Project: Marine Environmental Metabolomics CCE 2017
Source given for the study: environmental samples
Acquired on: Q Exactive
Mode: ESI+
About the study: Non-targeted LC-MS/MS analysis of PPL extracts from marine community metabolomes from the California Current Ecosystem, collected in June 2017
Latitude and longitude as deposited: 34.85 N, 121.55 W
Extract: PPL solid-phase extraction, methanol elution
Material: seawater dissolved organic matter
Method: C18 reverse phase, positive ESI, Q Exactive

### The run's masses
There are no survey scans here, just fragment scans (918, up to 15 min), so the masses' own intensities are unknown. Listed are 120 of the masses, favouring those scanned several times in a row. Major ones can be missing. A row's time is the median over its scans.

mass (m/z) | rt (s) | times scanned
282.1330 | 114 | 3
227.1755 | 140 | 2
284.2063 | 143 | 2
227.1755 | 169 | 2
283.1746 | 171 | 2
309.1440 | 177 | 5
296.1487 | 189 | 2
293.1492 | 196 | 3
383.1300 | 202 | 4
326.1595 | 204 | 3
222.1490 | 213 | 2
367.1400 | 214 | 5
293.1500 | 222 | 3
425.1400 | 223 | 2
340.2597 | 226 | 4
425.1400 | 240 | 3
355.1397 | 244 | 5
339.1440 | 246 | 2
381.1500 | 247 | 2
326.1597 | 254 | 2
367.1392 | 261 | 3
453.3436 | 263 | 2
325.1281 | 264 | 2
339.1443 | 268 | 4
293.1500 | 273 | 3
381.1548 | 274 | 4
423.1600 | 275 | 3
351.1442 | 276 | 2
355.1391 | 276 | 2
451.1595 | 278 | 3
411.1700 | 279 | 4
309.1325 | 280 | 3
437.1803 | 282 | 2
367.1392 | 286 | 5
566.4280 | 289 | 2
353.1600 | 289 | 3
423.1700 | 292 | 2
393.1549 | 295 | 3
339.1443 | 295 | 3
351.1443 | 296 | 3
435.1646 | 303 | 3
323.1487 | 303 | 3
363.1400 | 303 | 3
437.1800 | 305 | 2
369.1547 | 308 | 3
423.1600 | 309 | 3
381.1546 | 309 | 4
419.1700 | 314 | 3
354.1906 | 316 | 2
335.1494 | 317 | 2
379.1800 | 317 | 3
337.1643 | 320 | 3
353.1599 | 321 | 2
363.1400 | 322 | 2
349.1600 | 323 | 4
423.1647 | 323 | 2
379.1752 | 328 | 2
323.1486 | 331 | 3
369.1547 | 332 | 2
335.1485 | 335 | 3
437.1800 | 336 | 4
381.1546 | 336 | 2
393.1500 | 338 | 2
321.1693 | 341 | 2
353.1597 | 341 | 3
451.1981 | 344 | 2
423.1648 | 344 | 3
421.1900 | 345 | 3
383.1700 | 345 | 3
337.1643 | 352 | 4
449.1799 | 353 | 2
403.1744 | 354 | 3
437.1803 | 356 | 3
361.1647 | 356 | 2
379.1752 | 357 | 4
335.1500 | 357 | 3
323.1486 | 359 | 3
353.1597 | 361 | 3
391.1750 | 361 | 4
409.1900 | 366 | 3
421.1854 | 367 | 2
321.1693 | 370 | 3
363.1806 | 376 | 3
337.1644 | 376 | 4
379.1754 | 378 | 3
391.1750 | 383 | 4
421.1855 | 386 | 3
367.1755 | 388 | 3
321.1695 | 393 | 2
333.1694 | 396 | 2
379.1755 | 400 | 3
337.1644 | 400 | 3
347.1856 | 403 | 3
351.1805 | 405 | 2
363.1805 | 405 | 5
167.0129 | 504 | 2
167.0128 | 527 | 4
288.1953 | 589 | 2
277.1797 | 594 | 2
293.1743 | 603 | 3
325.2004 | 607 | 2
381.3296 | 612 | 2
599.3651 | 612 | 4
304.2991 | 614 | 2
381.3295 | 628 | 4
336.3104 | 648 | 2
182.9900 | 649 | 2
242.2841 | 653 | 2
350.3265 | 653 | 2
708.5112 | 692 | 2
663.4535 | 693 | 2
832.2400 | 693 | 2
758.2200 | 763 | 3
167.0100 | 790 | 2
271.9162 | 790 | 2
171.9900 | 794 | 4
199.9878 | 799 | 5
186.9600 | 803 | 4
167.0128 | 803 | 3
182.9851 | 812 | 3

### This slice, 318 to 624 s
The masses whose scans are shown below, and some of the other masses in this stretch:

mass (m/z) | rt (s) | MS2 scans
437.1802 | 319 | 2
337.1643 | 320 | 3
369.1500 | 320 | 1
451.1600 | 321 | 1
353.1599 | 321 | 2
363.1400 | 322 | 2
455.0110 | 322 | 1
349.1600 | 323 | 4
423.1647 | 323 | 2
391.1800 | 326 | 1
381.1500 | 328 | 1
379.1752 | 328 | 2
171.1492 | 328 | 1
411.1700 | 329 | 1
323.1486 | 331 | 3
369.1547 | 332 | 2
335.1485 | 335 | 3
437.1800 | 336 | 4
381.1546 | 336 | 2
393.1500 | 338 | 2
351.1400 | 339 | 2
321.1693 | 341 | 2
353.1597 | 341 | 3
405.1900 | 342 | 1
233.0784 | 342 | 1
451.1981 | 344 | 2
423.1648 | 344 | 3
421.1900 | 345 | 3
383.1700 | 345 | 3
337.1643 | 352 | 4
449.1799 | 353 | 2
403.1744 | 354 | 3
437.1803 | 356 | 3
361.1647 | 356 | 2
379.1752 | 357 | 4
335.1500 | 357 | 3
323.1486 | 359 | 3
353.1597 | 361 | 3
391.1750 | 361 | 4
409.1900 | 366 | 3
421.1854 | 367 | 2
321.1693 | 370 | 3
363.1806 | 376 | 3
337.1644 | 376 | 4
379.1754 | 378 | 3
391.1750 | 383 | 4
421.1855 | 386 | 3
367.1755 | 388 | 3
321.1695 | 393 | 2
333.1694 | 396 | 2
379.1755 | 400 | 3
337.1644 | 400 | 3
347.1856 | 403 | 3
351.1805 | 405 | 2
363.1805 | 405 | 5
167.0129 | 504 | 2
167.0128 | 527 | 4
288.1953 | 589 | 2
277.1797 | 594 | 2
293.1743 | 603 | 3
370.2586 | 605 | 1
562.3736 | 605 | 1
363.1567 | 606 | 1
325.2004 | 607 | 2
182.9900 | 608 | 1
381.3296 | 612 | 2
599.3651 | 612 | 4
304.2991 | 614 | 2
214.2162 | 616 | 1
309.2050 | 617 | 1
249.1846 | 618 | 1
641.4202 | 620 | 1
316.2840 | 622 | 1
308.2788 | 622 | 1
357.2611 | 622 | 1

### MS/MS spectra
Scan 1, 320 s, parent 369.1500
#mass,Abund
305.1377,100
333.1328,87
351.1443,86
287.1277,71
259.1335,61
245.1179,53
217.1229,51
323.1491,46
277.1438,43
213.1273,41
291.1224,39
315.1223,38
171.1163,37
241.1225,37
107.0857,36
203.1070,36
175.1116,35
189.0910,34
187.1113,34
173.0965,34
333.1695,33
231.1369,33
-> Fragments with one fitting formula: 171.1163 C13H15+, 107.0857 C8H11+. No formula scored well. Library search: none.

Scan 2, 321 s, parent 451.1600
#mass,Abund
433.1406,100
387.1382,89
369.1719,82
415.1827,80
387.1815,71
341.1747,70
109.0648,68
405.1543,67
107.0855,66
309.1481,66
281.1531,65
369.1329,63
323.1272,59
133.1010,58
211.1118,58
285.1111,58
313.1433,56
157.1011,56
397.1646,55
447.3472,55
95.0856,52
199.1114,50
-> Tentative composition C22H27O10+.
Peaks:
- m/z 95.0856 C7H11+
- m/z 107.0855 C8H11+
- m/z 109.0648 C7H9O+
- m/z 133.1010 C10H13+
- m/z 157.1011 C12H13+
- m/z 199.1114 C14H15O+
- m/z 211.1118 C15H15O+
- m/z 281.1531 C19H21O2+
- m/z 285.1111 C17H17O4+
- m/z 309.1481 C20H21O3+
- m/z 313.1433 C19H21O4+
- m/z 323.1272 C20H19O4+
- m/z 369.1329 C21H21O6+
- m/z 405.1543 C21H25O8+ loss of CH2O2

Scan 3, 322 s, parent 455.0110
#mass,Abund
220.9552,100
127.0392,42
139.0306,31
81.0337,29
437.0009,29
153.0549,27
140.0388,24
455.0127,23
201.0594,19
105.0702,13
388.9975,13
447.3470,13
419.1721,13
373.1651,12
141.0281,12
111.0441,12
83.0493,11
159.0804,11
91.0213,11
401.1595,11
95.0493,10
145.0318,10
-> Mass differences fit H2O to 437.0009. Fragments with one fitting formula: 153.0549 C8H9O3+, 127.0392 C6H7O3+, 111.0441 C6H7O2+, 105.0702 C8H9+, 95.0493 C6H7O+, 83.0493 C5H7O+, 81.0337 C5H5O+. No formula scored well. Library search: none.

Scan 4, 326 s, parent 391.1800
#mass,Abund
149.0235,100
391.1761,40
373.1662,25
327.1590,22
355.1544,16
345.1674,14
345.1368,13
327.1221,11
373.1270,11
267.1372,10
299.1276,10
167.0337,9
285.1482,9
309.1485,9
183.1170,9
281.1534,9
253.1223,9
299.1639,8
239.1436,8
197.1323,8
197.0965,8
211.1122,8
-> No formula scored well. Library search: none.

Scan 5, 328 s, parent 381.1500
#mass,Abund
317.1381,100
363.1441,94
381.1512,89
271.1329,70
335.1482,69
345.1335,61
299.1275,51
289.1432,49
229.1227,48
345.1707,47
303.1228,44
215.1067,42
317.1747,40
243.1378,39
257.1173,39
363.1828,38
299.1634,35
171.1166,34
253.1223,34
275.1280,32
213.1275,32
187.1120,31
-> Fragments with one fitting formula: 171.1166 C13H15+. No formula scored well. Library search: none.

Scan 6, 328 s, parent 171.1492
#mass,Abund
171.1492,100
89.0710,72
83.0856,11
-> C9H19N2O+; most likely C9H18N2O as [M+H]+. No structure assigned.
Peaks:
- m/z 83.0856 C6H11+ loss of C3H8N2O
- m/z 89.0710 C3H9N2O+ loss of C6H10
- m/z 171.1492 C9H19N2O+ precursor
Chance of each structure for C9H18N2O [M+H]+:
- 2-amino-N-cyclohexylpropanamide, CC(N)C(=O)NC1CCCCC1, p=0.08
- 2-(methylamino)-N-(1-methylcyclopentyl)acetamide, CNCC(=O)NC1(C)CCCC1, p=0.04
- 1-Cyclohexyl-3-ethylurea, CCNC(=O)NC1CCCCC1, p=0.04
- other, p=0.84

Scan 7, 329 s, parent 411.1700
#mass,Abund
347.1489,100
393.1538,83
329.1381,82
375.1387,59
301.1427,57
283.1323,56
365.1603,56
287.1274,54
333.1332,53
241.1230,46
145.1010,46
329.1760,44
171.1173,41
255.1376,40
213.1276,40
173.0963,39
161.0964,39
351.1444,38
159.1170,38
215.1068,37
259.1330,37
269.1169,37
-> Likely calcium adduct ion: CaC16H34NO6Cl+. This scan alone may not settle the call.

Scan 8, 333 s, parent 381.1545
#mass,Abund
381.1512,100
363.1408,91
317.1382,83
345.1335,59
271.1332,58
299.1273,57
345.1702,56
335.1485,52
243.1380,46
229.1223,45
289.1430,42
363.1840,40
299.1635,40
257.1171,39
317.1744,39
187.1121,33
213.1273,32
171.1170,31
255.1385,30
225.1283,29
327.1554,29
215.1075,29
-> Mass differences fit 2 H2O to 345.1335, CH2O2 to 335.1485, CH2O2 + H2O to 317.1382. Fragments with one fitting formula: 171.1170 C13H15+. No formula scored well. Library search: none.

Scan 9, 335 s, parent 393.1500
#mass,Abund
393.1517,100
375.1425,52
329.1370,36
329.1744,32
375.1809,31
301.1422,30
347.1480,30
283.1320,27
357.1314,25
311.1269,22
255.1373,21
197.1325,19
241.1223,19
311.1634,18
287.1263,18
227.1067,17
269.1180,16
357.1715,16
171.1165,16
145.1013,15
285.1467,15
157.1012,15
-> Likely calcium adduct ion: CaC15H31NO6S+.

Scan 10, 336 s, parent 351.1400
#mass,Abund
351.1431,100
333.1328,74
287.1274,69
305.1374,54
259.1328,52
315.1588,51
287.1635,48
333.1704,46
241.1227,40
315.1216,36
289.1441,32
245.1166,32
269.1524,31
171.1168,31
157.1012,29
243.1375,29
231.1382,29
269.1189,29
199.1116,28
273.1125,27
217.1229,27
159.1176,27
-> Fragments with one fitting formula: 171.1168 C13H15+, 159.1176 C12H15+, 157.1012 C12H13+. No formula scored well. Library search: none.

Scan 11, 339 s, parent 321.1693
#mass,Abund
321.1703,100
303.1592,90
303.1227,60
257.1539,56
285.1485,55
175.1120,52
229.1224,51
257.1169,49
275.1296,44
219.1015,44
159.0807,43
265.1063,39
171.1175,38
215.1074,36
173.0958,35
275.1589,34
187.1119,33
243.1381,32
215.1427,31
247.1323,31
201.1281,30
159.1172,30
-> C18H25O5+; most likely C18H24O5 as [M+H]+. No structure assigned.
Peaks:
- m/z 159.0807 C11H11O+
- m/z 159.1172 C12H15+
- m/z 171.1175 C13H15+
- m/z 173.0958 C12H13O+
- m/z 175.1120 C12H15O+
- m/z 187.1119 C13H15O+
- m/z 201.1281 C14H17O+
- m/z 215.1074 C14H15O2+
- m/z 215.1427 C15H19O+
- m/z 219.1015 C13H15O3+
- m/z 229.1224 C15H17O2+ loss of C3H8O3
- m/z 243.1381 C16H19O2+ loss of C2H6O3
- m/z 247.1323 C15H19O3+ loss of C3H6O2
- m/z 257.1169 C16H17O3+
- m/z 257.1539 C17H21O2+ loss of CH2O2 + H2O
- m/z 265.1063 C14H17O5+ loss of C4H8
- m/z 285.1485 C18H21O3+ loss of 2 H2O
- m/z 303.1592 C18H23O4+ loss of H2O
- m/z 321.1703 C18H25O5+ precursor

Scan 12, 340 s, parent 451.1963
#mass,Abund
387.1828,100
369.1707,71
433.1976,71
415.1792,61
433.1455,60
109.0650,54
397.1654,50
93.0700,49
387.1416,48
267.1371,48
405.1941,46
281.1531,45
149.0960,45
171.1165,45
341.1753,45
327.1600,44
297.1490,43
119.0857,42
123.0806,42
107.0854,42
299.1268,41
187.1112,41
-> C23H31O9+; most likely C23H30O9 as [M+H]+. No structure assigned. This scan alone may not settle the call.
Peaks:
- m/z 93.0700 C7H9+
- m/z 107.0854 C8H11+
- m/z 109.0650 C7H9O+
- m/z 119.0857 C9H11+
- m/z 123.0806 C8H11O+
- m/z 149.0960 C10H13O+
- m/z 171.1165 C13H15+
- m/z 187.1112 C13H15O+
- m/z 267.1371 C18H19O2+
- m/z 281.1531 C19H21O2+
- m/z 297.1490 C19H21O3+
- m/z 299.1268 C18H19O4+
- m/z 327.1600 C20H23O4+
- m/z 341.1753 C21H25O4+
- m/z 369.1707 C22H25O5+
- m/z 397.1654 C23H25O6+ loss of 3 H2O

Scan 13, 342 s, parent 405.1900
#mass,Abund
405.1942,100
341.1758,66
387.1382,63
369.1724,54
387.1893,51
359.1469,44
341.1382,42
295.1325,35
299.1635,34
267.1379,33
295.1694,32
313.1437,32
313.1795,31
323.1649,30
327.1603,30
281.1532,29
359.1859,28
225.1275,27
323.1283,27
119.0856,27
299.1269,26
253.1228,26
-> C22H29O7+; most likely C22H28O7 as [M+H]+. No structure assigned.
Peaks:
- m/z 119.0856 C9H11+
- m/z 225.1275 C16H17O+
- m/z 253.1228 C17H17O2+
- m/z 267.1379 C18H19O2+
- m/z 281.1532 C19H21O2+
- m/z 295.1325 C19H19O3+
- m/z 295.1694 C20H23O2+
- m/z 299.1269 C18H19O4+
- m/z 299.1635 C19H23O3+
- m/z 313.1437 C19H21O4+ loss of C3H8O3
- m/z 313.1795 C20H25O3+ loss of C2H4O4
- m/z 323.1283 C20H19O4+
- m/z 323.1649 C21H23O3+
- m/z 327.1603 C20H23O4+ loss of C2H6O3
- m/z 341.1382 C20H21O5+
- m/z 341.1758 C21H25O4+ loss of CH2O2 + H2O
- m/z 359.1859 C21H27O5+ loss of CH2O2
- m/z 405.1942 C22H29O7+ precursor

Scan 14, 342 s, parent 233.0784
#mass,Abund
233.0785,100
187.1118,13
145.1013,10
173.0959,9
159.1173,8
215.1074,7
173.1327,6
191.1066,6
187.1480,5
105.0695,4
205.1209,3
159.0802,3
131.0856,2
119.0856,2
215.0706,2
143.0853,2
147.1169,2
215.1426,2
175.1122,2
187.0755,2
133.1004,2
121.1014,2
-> C11H14NaO4+; most likely C11H14O4 as [M+Na]+. No structure assigned.

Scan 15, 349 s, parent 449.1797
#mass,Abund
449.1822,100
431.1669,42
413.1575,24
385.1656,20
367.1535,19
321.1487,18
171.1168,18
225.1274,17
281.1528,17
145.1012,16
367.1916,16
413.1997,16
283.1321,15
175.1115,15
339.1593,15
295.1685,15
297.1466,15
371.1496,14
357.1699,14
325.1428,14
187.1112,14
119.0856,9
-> Tentative composition C23H29O9+.
Peaks:
- m/z 119.0856 C9H11+
- m/z 145.1012 C11H13+
- m/z 171.1168 C13H15+
- m/z 175.1115 C12H15O+
- m/z 187.1112 C13H15O+
- m/z 225.1274 C16H17O+
- m/z 281.1528 C19H21O2+
- m/z 283.1321 C18H19O3+
- m/z 295.1685 C20H23O2+
- m/z 321.1487 C21H21O3+
- m/z 325.1428 C20H21O4+
- m/z 339.1593 C21H23O4+
- m/z 357.1699 C21H25O5+ loss of C2H4O4
- m/z 367.1535 C22H23O5+
- m/z 371.1496 C21H23O6+ loss of C2H6O3
- m/z 385.1656 C22H25O6+ loss of CH2O2 + H2O
- m/z 449.1822 C23H29O9+ precursor

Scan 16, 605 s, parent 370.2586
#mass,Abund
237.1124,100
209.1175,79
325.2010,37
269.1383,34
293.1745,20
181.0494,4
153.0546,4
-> Tentative composition C20H36NO5+.
Peaks:
- m/z 153.0546 C8H9O3+
- m/z 181.0494 C9H9O4+
- m/z 209.1175 C12H17O3+
- m/z 269.1383 C14H21O5+
- m/z 293.1745 C17H25O4+
- m/z 325.2010 C18H29O5+ loss of C2H7N

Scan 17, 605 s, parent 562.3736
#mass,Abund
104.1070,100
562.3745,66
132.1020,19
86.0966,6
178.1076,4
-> [M+H]+ of C32H51NO7; a weak lead is LDGCC 22:6, CCC=CCC=CCC=CCC=CCC=CCC=CCCC(=O)OCC(O)COC(OCC[N+](C)(C)C)C(=O)[O-] or something close to it.
Peaks:
- m/z 86.0966 C5H12N+
- m/z 104.1070 C5H14NO+
- m/z 132.1020 C6H14NO2+
- m/z 178.1076 C7H16NO4+
- m/z 562.3745 C32H52NO7+ precursor

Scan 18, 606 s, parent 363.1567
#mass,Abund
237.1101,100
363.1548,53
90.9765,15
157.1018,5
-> Tentative formulas, best first: C21H24NaO4+, score 0.14. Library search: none.

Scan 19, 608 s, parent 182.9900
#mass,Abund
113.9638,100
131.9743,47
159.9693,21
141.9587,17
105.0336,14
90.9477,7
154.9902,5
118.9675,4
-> Likely inorganic or metal-containing ion.

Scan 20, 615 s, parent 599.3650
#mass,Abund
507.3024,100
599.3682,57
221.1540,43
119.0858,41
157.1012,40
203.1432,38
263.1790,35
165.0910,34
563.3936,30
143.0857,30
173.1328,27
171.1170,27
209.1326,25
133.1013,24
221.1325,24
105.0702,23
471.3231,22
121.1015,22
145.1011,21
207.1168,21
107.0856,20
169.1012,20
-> Fragments with one fitting formula: 173.1328 C13H17+, 171.1170 C13H15+, 169.1012 C13H13+, 157.1012 C12H13+, 145.1011 C11H13+, 143.0857 C11H11+, 133.1013 C10H13+, 121.1015 C9H13+, 119.0858 C9H11+, 107.0856 C8H11+, 105.0702 C8H9+. Tentative formulas, best first: C29H51N4O9+, score 0.25. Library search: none.

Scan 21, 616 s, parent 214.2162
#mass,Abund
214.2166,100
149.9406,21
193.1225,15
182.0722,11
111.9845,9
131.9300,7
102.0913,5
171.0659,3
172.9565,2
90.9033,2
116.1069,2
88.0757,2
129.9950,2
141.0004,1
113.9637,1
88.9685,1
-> Likely inorganic or metal-containing ion. This scan alone may not settle the call.

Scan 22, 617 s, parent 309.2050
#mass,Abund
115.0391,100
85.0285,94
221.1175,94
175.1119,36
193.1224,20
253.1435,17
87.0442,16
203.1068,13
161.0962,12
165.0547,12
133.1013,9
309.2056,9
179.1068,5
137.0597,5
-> C18H29O4+; most likely C18H28O4 as [M+H]+. No structure assigned.
Peaks:
- m/z 85.0285 C4H5O2+
- m/z 87.0442 C4H7O2+
- m/z 115.0391 C5H7O3+
- m/z 133.1013 C10H13+
- m/z 137.0597 C8H9O2+
- m/z 161.0962 C11H13O+
- m/z 165.0547 C9H9O3+
- m/z 175.1119 C12H15O+
- m/z 179.1068 C11H15O2+
- m/z 193.1224 C12H17O2+
- m/z 221.1175 C13H17O3+ loss of C5H12O
- m/z 253.1435 C14H21O4+ loss of C4H8
- m/z 309.2056 C18H29O4+ precursor

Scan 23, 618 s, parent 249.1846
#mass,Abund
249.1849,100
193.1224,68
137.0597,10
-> [M+H]+ of C16H24O2, probably 3',5'-Bis(tert-butyl)-4'-hydroxyacetophenone, CC(=O)c1cc(C(C)(C)C)c(O)c(C(C)(C)C)c1.
Peaks:
- m/z 137.0597 C8H9O2+
- m/z 193.1224 C12H17O2+ from *c1cc(C(C)=O)cc(C(C)(C)C)c1O
- m/z 249.1849 C16H25O2+ precursor
Chance of each structure for C16H24O2 [M+H]+:
- 3',5'-Bis(tert-butyl)-4'-hydroxyacetophenone, CC(=O)c1cc(C(C)(C)C)c(O)c(C(C)(C)C)c1, p=0.86
- 1-(3,5-dibutyl-4-hydroxyphenyl)ethanone, CCCCc1cc(C(C)=O)cc(CCCC)c1O, p=0.04
- other, p=0.10

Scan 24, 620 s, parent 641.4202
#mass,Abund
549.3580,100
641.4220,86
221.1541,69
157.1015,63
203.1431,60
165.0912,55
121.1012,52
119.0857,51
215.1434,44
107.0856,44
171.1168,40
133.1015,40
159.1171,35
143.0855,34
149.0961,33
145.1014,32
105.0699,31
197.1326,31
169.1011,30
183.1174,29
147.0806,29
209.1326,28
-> The ion is C42H57O5+.
Peaks:
- m/z 105.0699 C8H9+
- m/z 107.0856 C8H11+
- m/z 119.0857 C9H11+
- m/z 121.1012 C9H13+
- m/z 133.1015 C10H13+
- m/z 143.0855 C11H11+
- m/z 145.1014 C11H13+
- m/z 147.0806 C10H11O+
- m/z 149.0961 C10H13O+
- m/z 157.1015 C12H13+
- m/z 159.1171 C12H15+
- m/z 165.0912 C10H13O2+
- m/z 169.1011 C13H13+
- m/z 171.1168 C13H15+
- m/z 183.1174 C14H15+
- m/z 197.1326 C15H17+
- m/z 203.1431 C14H19O+
- m/z 209.1326 C16H17+
- m/z 215.1434 C15H19O+
- m/z 221.1541 C14H21O2+
- m/z 549.3580 C35H49O5+ loss of C7H8
- m/z 641.4220 C42H57O5+ precursor
Chance of each structure for C42H58O6 [M+H-H2O]+:
- Fucoxanthin, CC(=O)OC1CC(C)(C)C(=C=CC(C)=CC=CC(C)=CC=CC=C(C)C=CC=C(C)C(=O)CC23OC2(C)CC(O)CC3(C)C)C(C)(O)C1, p=0.23
- other, p=0.77

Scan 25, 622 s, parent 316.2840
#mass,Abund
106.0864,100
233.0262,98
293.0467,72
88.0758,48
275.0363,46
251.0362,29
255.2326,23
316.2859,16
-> C18H38NO3+; most likely C18H37NO3 as [M+H]+. No structure assigned. Much of the strong signal is not assigned to this ion.

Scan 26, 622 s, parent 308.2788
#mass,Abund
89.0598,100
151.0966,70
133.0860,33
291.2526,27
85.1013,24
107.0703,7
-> [M+NH4]+ of C16H34O4; a weak lead is 2-[2-(2-decoxyethoxy)ethoxy]ethanol, CCCCCCCCCCOCCOCCOCCO or something close to it.
Peaks:
- m/z 85.1013 C6H13+
- m/z 107.0703 C4H11O3+
- m/z 151.0966 C6H15O4+
- m/z 291.2526 C16H35O4+ loss of NH3

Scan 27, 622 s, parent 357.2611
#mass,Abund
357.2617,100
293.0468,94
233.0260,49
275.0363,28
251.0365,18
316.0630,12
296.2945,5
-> The ion is C18H38NaO5+. This ion alone may not settle the call. Much of the strong signal is not assigned to this ion.

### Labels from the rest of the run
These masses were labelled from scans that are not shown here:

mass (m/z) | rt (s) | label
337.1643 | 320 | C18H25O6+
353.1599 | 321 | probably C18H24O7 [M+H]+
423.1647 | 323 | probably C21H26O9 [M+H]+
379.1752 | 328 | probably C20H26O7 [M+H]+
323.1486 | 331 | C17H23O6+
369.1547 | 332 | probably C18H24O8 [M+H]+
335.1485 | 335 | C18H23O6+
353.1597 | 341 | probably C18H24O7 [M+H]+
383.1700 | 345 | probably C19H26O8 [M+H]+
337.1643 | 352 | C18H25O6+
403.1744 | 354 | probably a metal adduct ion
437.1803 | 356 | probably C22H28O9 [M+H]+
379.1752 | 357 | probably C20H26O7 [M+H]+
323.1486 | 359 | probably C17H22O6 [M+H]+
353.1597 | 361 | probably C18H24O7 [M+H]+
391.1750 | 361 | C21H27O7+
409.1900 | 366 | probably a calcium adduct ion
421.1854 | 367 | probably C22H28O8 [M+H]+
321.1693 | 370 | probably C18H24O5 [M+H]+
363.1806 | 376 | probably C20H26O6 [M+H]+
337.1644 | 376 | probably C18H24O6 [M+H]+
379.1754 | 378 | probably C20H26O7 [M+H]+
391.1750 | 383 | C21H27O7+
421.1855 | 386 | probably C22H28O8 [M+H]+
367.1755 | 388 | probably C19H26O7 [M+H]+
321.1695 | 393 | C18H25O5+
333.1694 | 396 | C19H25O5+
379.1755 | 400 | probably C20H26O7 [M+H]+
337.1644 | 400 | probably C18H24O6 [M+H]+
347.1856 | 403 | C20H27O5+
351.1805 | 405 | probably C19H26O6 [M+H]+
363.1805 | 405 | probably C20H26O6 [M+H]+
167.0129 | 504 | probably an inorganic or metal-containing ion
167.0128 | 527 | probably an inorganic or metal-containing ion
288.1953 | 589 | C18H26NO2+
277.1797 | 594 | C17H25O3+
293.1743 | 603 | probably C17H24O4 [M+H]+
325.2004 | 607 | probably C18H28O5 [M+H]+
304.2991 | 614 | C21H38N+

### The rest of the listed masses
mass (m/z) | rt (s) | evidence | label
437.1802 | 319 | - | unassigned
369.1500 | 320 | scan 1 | unassigned
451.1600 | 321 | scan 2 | tentatively C22H27O10+
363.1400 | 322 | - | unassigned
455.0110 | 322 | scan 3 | unassigned
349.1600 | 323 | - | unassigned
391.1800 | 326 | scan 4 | unassigned
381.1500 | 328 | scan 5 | unassigned
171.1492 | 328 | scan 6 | probably C9H18N2O [M+H]+
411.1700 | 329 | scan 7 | probably a calcium adduct ion
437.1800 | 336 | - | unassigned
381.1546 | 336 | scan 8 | unassigned
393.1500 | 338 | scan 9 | probably a calcium adduct ion
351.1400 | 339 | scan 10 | unassigned
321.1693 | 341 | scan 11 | probably C18H24O5 [M+H]+
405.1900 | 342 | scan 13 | probably C22H28O7 [M+H]+
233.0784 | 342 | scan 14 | probably C11H14O4 [M+Na]+
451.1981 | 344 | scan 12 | probably C23H30O9 [M+H]+
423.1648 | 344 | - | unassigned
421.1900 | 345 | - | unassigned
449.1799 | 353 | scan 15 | tentatively C23H29O9+
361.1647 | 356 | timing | probably [M+H-H2O]+ of the molecule that gives 379.1752 (C20H26O7)
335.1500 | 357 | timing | probably [M+H-H2O]+ of the molecule that gives 353.1597 (C18H24O7)
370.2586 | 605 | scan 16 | tentatively C20H36NO5+
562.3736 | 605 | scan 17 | tentatively LDGCC 22:6 or an isomer, C32H51NO7 [M+H]+
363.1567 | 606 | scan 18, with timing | probably [M+K]+ of the molecule that gives 325.2004 (C18H28O5)
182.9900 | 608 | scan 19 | probably an inorganic or metal-containing ion
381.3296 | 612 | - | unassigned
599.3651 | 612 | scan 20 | unassigned
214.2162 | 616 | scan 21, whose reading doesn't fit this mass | unassigned
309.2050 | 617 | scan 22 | probably C18H28O4 [M+H]+
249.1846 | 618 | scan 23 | likely 3',5'-Bis(tert-butyl)-4'-hydroxyacetophenone, C16H24O2 [M+H]+, usually a lab contaminant
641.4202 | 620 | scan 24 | C42H57O5+
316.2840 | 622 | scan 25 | probably C18H37NO3 [M+H]+ (the spectrum may be mixed)
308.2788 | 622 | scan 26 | tentatively 2-[2-(2-decoxyethoxy)ethoxy]ethanol or an isomer, C16H34O4 [M+NH4]+, usually a lab contaminant
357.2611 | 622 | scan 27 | probably C18H38NaO5+ (the spectrum may be mixed)

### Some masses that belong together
- At 357 s, 2 masses probably come from one molecule, C20H26O7: 379.1752 [M+H]+ and 361.1647 [M+H-H2O]+.
- At 361 s, 2 masses probably come from one molecule, C18H24O7: 353.1597 [M+H]+ and 335.1500 [M+H-H2O]+.
- At 607 s, 2 masses probably come from one molecule, C18H28O5: 325.2004 [M+H]+ and 363.1567 [M+K]+.